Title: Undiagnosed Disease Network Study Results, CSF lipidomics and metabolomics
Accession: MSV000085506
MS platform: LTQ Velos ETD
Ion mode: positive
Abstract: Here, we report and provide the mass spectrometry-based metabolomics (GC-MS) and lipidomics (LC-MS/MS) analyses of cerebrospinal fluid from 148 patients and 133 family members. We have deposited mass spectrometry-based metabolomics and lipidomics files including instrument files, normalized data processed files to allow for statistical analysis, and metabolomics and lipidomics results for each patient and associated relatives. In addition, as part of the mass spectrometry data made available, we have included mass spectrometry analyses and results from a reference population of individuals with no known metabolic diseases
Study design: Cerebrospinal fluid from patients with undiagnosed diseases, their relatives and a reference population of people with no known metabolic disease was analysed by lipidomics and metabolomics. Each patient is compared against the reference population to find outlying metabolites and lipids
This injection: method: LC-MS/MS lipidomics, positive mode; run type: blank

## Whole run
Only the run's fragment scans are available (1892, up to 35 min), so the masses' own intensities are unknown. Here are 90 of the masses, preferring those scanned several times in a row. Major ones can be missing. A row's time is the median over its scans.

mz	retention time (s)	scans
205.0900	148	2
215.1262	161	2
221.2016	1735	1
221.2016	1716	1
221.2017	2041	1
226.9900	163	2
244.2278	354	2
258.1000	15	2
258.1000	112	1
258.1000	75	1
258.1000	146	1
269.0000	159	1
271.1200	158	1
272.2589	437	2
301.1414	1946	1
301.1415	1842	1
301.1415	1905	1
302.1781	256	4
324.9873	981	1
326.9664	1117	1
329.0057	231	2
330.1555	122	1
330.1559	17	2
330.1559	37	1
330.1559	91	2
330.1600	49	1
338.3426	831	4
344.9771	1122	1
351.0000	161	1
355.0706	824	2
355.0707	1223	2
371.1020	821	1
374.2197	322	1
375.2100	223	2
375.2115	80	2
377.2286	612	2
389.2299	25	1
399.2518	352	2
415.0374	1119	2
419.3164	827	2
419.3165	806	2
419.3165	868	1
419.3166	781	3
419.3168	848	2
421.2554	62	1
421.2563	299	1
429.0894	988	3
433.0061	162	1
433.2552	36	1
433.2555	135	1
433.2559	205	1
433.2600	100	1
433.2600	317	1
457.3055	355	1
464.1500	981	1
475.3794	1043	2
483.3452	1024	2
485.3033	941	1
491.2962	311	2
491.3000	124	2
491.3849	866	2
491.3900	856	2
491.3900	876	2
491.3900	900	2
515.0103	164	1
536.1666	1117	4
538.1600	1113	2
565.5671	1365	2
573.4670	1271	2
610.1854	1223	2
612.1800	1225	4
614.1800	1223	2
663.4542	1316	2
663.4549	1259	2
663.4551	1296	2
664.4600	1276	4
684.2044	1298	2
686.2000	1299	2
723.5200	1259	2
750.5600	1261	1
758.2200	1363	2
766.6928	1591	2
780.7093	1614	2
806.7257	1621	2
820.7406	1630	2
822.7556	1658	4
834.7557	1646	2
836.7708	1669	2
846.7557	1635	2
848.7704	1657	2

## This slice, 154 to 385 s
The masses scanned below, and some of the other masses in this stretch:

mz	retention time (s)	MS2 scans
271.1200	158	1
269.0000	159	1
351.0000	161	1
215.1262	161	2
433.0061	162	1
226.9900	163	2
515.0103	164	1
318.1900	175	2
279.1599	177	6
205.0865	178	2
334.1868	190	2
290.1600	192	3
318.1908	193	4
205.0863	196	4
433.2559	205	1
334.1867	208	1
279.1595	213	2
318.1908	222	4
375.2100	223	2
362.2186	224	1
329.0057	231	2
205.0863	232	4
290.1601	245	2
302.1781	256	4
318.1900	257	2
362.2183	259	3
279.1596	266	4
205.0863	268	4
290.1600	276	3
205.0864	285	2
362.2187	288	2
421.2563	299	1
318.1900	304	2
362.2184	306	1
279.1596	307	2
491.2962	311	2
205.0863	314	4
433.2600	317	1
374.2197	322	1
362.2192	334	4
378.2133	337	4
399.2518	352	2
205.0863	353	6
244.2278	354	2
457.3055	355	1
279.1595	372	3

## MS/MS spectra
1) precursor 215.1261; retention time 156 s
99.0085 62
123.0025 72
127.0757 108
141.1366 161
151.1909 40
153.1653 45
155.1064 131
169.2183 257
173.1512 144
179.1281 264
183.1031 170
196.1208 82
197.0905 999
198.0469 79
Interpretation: Neutral losses: C2H4O2 to 155.1064.

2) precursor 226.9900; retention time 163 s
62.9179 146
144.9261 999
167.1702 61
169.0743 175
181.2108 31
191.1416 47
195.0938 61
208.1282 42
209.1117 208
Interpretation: Likely inorganic or metal-containing ion. This scan alone may not settle the call.

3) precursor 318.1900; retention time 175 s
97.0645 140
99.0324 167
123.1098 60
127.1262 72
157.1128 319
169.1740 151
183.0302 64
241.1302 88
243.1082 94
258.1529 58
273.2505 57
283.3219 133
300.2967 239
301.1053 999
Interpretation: Ion formula C15H28NO6+; adduct and structure open. This scan alone may not settle the call. Some main peaks are unassigned, so the spectrum may be mixed.

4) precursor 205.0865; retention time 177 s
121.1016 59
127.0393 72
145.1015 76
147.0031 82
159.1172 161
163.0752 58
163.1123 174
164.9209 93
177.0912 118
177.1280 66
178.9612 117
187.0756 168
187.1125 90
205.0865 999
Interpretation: Neutral losses: H2O to 187.0756, CO to 177.0912, C2H2O to 163.0752, C6H6 to 127.0393. Tentative composition C12H13O3+.

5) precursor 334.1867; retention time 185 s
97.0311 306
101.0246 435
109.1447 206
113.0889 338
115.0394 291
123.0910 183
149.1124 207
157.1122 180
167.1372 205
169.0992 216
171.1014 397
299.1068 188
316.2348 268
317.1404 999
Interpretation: By mass alone: 115.0394 C5H7O3+.

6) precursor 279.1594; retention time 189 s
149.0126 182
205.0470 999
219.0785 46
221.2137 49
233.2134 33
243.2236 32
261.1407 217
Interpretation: Ion formula C16H23O4+; adduct and structure open. This scan alone may not settle the call. Some main peaks are unassigned, so the spectrum may be mixed.

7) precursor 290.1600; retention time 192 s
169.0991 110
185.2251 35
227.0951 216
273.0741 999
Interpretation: Ion formula C13H24NO6+; adduct and structure open. This scan alone may not settle the call. Some main peaks are unassigned, so the spectrum may be mixed.

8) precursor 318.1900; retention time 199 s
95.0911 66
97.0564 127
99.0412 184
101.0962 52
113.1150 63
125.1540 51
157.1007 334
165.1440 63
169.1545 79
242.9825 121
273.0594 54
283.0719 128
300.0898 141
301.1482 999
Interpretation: Ion formula C15H28NO6+; adduct and structure open. This scan alone may not settle the call. Some main peaks are unassigned, so the spectrum may be mixed.

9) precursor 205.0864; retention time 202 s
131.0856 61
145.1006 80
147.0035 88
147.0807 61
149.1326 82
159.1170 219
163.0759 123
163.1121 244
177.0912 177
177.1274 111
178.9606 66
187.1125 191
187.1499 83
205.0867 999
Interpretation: Neutral losses: CO to 177.0912, C2H2O to 163.0759, C2H2O3 to 131.0856. Tentative composition C12H13O3+. This scan alone may not settle the call.

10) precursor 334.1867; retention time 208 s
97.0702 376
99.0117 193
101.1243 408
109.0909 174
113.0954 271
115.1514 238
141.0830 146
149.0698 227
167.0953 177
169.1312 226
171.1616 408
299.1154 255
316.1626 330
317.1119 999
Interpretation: Ion formula C15H28NO7+; adduct and structure open. This scan alone may not settle the call. Some main peaks are unassigned, so the spectrum may be mixed.

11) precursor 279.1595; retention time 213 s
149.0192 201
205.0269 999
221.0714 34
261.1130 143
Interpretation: Ion formula C16H23O4+; adduct and structure open. This scan alone may not settle the call. Some main peaks are unassigned, so the spectrum may be mixed.

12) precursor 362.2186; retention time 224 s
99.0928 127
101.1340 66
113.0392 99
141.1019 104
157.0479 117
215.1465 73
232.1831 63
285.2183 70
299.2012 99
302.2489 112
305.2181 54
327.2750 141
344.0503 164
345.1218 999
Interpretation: By mass alone: 113.0392 C9H5+, 101.1340 C7H17+, 99.0928 C5H11N2+.

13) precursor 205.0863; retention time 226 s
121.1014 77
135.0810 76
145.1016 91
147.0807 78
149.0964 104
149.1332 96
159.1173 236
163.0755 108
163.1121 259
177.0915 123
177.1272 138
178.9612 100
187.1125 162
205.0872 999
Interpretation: Neutral losses: CO to 177.0915, C2H2O to 163.0755. Tentative composition C12H13O3+. This scan alone may not settle the call.

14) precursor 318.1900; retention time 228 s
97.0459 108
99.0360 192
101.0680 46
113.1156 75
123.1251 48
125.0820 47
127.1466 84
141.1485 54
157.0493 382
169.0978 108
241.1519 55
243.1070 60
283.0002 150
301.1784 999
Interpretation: Ion formula C15H28NO6+; adduct and structure open. This scan alone may not settle the call. Some main peaks are unassigned, so the spectrum may be mixed.

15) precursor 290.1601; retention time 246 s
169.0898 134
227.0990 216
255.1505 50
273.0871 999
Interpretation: Ion formula C13H24NO6+; adduct and structure open. This scan alone may not settle the call. Some main peaks are unassigned, so the spectrum may be mixed.

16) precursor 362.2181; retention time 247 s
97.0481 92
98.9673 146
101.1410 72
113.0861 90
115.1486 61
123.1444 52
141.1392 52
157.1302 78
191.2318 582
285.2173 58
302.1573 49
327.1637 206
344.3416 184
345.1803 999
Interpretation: By mass alone: 141.1392 C8H17N2+, 115.1486 C8H19+.

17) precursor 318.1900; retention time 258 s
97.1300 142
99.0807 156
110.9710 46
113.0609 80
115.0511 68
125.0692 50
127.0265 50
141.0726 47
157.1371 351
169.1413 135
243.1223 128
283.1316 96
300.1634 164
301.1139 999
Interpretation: Ion formula C15H28NO6+; adduct and structure open. This scan alone may not settle the call. Some main peaks are unassigned, so the spectrum may be mixed.

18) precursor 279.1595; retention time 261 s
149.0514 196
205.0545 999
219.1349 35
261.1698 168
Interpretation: Ion formula C16H23O4+; adduct and structure open. This scan alone may not settle the call. Some main peaks are unassigned, so the spectrum may be mixed.

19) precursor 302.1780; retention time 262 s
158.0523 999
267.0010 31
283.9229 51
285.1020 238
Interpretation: Tentative composition C16H21FN5+. This scan alone may not settle the call.
Possible structures for C16H20FN5 [M+H]+ (probability): Indaziflam, Cc1ccc2c(c1)C(Nc1nc(N)nc(C(C)F)n1)C(C)C2, p=0.20 | something else, p=0.80

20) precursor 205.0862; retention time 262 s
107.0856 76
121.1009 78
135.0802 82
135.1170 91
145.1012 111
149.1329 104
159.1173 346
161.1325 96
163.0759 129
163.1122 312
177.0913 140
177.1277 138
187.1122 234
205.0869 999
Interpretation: Neutral losses: CO to 177.0913, C2H2O to 163.0759. Tentative composition C12H13O3+. This scan alone may not settle the call.

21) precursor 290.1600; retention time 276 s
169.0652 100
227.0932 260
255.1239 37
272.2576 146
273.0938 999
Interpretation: Ion formula C13H24NO6+; adduct and structure open. This scan alone may not settle the call. Some main peaks are unassigned, so the spectrum may be mixed.

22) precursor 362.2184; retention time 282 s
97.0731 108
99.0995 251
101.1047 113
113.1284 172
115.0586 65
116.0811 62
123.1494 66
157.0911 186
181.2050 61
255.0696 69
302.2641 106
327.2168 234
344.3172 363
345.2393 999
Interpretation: Ion formula C17H32NO7+; adduct and structure open. This scan alone may not settle the call. Some main peaks are unassigned, so the spectrum may be mixed.

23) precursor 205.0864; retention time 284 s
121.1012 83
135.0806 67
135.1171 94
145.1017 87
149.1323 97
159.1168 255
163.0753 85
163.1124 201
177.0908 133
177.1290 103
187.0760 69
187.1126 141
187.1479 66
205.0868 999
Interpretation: Neutral losses: H2O to 187.0760, CO to 177.0908, C2H2O to 163.0753. Tentative composition C12H13O3+. This scan alone may not settle the call.

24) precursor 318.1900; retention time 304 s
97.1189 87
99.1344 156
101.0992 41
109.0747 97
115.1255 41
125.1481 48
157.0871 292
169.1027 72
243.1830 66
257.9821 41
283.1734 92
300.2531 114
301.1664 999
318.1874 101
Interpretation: C15H28NO6+; most likely C15H24O6 as [M+NH4]+. No structure assigned. This scan alone may not settle the call.

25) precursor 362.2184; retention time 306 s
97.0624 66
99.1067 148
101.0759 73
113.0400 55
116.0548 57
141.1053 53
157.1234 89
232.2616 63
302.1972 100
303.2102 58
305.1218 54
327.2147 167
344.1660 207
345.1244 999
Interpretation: Neutral losses: C2H4O2 to 302.1972. By mass alone: 157.1234 C9H17O2+, 113.0400 C9H5+.

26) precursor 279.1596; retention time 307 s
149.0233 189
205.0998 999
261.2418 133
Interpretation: Ion formula C16H23O4+; adduct and structure open. This scan alone may not settle the call.

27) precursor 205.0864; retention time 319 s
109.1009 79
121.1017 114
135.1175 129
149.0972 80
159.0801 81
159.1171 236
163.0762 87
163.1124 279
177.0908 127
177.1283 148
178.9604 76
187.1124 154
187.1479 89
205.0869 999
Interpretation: Neutral losses: CO to 177.0908, C2H2O to 163.0762, CH2O2 to 159.0801. Tentative composition C12H13O3+. This scan alone may not settle the call.

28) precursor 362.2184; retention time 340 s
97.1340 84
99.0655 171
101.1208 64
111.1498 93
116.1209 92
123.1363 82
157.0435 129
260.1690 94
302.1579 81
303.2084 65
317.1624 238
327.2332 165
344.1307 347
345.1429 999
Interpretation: Neutral losses: C2H7N to 317.1624. By mass alone: 99.0655 C3H7N4+.

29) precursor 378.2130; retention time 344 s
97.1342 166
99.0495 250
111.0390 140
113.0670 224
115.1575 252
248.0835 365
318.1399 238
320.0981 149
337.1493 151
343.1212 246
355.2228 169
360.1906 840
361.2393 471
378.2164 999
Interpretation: Unassigned.

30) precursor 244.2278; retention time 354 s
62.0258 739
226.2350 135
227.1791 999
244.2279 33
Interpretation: Tentative composition C14H30NO2+. Some main peaks are unassigned, so the spectrum may be mixed.

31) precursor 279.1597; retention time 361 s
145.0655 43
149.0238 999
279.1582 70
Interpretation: [M+H]+ of C16H22O4; probably Dibutyl phthalate, CCCCOC(=O)c1ccccc1C(=O)OCCCC or a near isomer. Class: Benzene and substituted derivatives.

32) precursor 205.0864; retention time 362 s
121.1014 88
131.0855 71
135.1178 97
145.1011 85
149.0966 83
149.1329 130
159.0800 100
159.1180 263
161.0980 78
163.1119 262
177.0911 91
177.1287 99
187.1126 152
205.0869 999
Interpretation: Neutral losses: CO to 177.0911, CO2 to 161.0980, CH2O2 to 159.0800, C2H2O3 to 131.0855. Tentative composition C12H13O3+. This scan alone may not settle the call.

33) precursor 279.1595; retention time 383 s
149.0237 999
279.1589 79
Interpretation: C16H23O4+; most likely C16H22O4 as [M+H]+. No structure assigned. Class: Benzene and substituted derivatives.
Possible structures for C16H22O4 [M+H]+ (probability): Octyl hydrogen phthalate, CCCCCCCCOC(=O)c1ccccc1C(=O)O, p=0.28 | Diisobutyl phthalate, CC(C)COC(=O)c1ccccc1C(=O)OCC(C)C, p=0.06 | Dibutyl phthalate, CCCCOC(=O)c1ccccc1C(=O)OCCCC, p=0.05 | something else, p=0.61

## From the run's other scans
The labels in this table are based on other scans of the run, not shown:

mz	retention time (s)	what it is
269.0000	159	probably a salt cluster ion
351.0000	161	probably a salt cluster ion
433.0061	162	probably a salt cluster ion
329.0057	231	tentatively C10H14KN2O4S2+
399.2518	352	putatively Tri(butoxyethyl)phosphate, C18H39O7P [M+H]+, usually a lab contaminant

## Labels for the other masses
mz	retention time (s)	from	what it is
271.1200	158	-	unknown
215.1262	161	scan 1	unknown
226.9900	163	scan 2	probably an inorganic or metal-containing ion
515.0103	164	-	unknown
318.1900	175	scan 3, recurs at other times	probably C15H28NO6+ (the spectrum may be mixed) (perhaps background, or a peak's tail)
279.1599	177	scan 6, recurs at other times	probably C16H23O4+ (the spectrum may be mixed) (perhaps background, or a peak's tail)
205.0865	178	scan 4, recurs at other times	tentatively C12H13O3+ (perhaps background, or a peak's tail)
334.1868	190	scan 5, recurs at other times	unknown (perhaps background, or a peak's tail)
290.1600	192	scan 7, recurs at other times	probably C13H24NO6+ (the spectrum may be mixed) (perhaps background, or a peak's tail)
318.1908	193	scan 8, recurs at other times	probably C15H28NO6+ (the spectrum may be mixed) (perhaps background, or a peak's tail)
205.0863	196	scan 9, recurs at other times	tentatively C12H13O3+ (perhaps background, or a peak's tail)
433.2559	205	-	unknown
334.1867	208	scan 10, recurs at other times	probably C15H28NO7+ (the spectrum may be mixed) (perhaps background, or a peak's tail)
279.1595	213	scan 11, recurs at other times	probably C16H23O4+ (the spectrum may be mixed) (perhaps background, or a peak's tail)
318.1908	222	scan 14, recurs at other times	probably C15H28NO6+ (the spectrum may be mixed) (perhaps background, or a peak's tail)
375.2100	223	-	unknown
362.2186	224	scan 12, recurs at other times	unknown (perhaps background, or a peak's tail)
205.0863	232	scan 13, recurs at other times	tentatively C12H13O3+ (perhaps background, or a peak's tail)
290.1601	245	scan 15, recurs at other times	probably C13H24NO6+ (the spectrum may be mixed) (perhaps background, or a peak's tail)
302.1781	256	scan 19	tentatively C16H21FN5+
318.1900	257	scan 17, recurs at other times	probably C15H28NO6+ (the spectrum may be mixed) (perhaps background, or a peak's tail)
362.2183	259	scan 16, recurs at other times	unknown (perhaps background, or a peak's tail)
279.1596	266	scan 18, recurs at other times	probably C16H23O4+ (the spectrum may be mixed) (perhaps background, or a peak's tail)
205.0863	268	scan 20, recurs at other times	tentatively C12H13O3+ (perhaps background, or a peak's tail)
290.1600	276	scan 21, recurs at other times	probably C13H24NO6+ (the spectrum may be mixed) (perhaps background, or a peak's tail)
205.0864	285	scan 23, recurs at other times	tentatively C12H13O3+ (perhaps background, or a peak's tail)
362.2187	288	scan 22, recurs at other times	probably C17H32NO7+ (the spectrum may be mixed) (perhaps background, or a peak's tail)
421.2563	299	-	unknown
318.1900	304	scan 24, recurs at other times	probably C15H24O6 [M+NH4]+ (perhaps background, or a peak's tail)
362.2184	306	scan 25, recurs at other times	unknown (perhaps background, or a peak's tail)
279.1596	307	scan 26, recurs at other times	probably C16H23O4+ (perhaps background, or a peak's tail)
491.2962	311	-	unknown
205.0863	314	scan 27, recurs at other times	tentatively C12H13O3+ (perhaps background, or a peak's tail)
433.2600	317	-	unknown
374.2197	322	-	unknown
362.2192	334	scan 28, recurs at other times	unknown (perhaps background, or a peak's tail)
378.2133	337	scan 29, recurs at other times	unknown (perhaps background, or a peak's tail)
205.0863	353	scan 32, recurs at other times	tentatively C12H13O3+ (perhaps background, or a peak's tail)
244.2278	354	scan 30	tentatively C14H30NO2+ (the spectrum may be mixed)
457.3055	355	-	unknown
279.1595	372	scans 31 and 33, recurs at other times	likely Dibutyl phthalate or an isomer, C16H22O4 [M+H]+, usually a lab contaminant (perhaps background, or a peak's tail)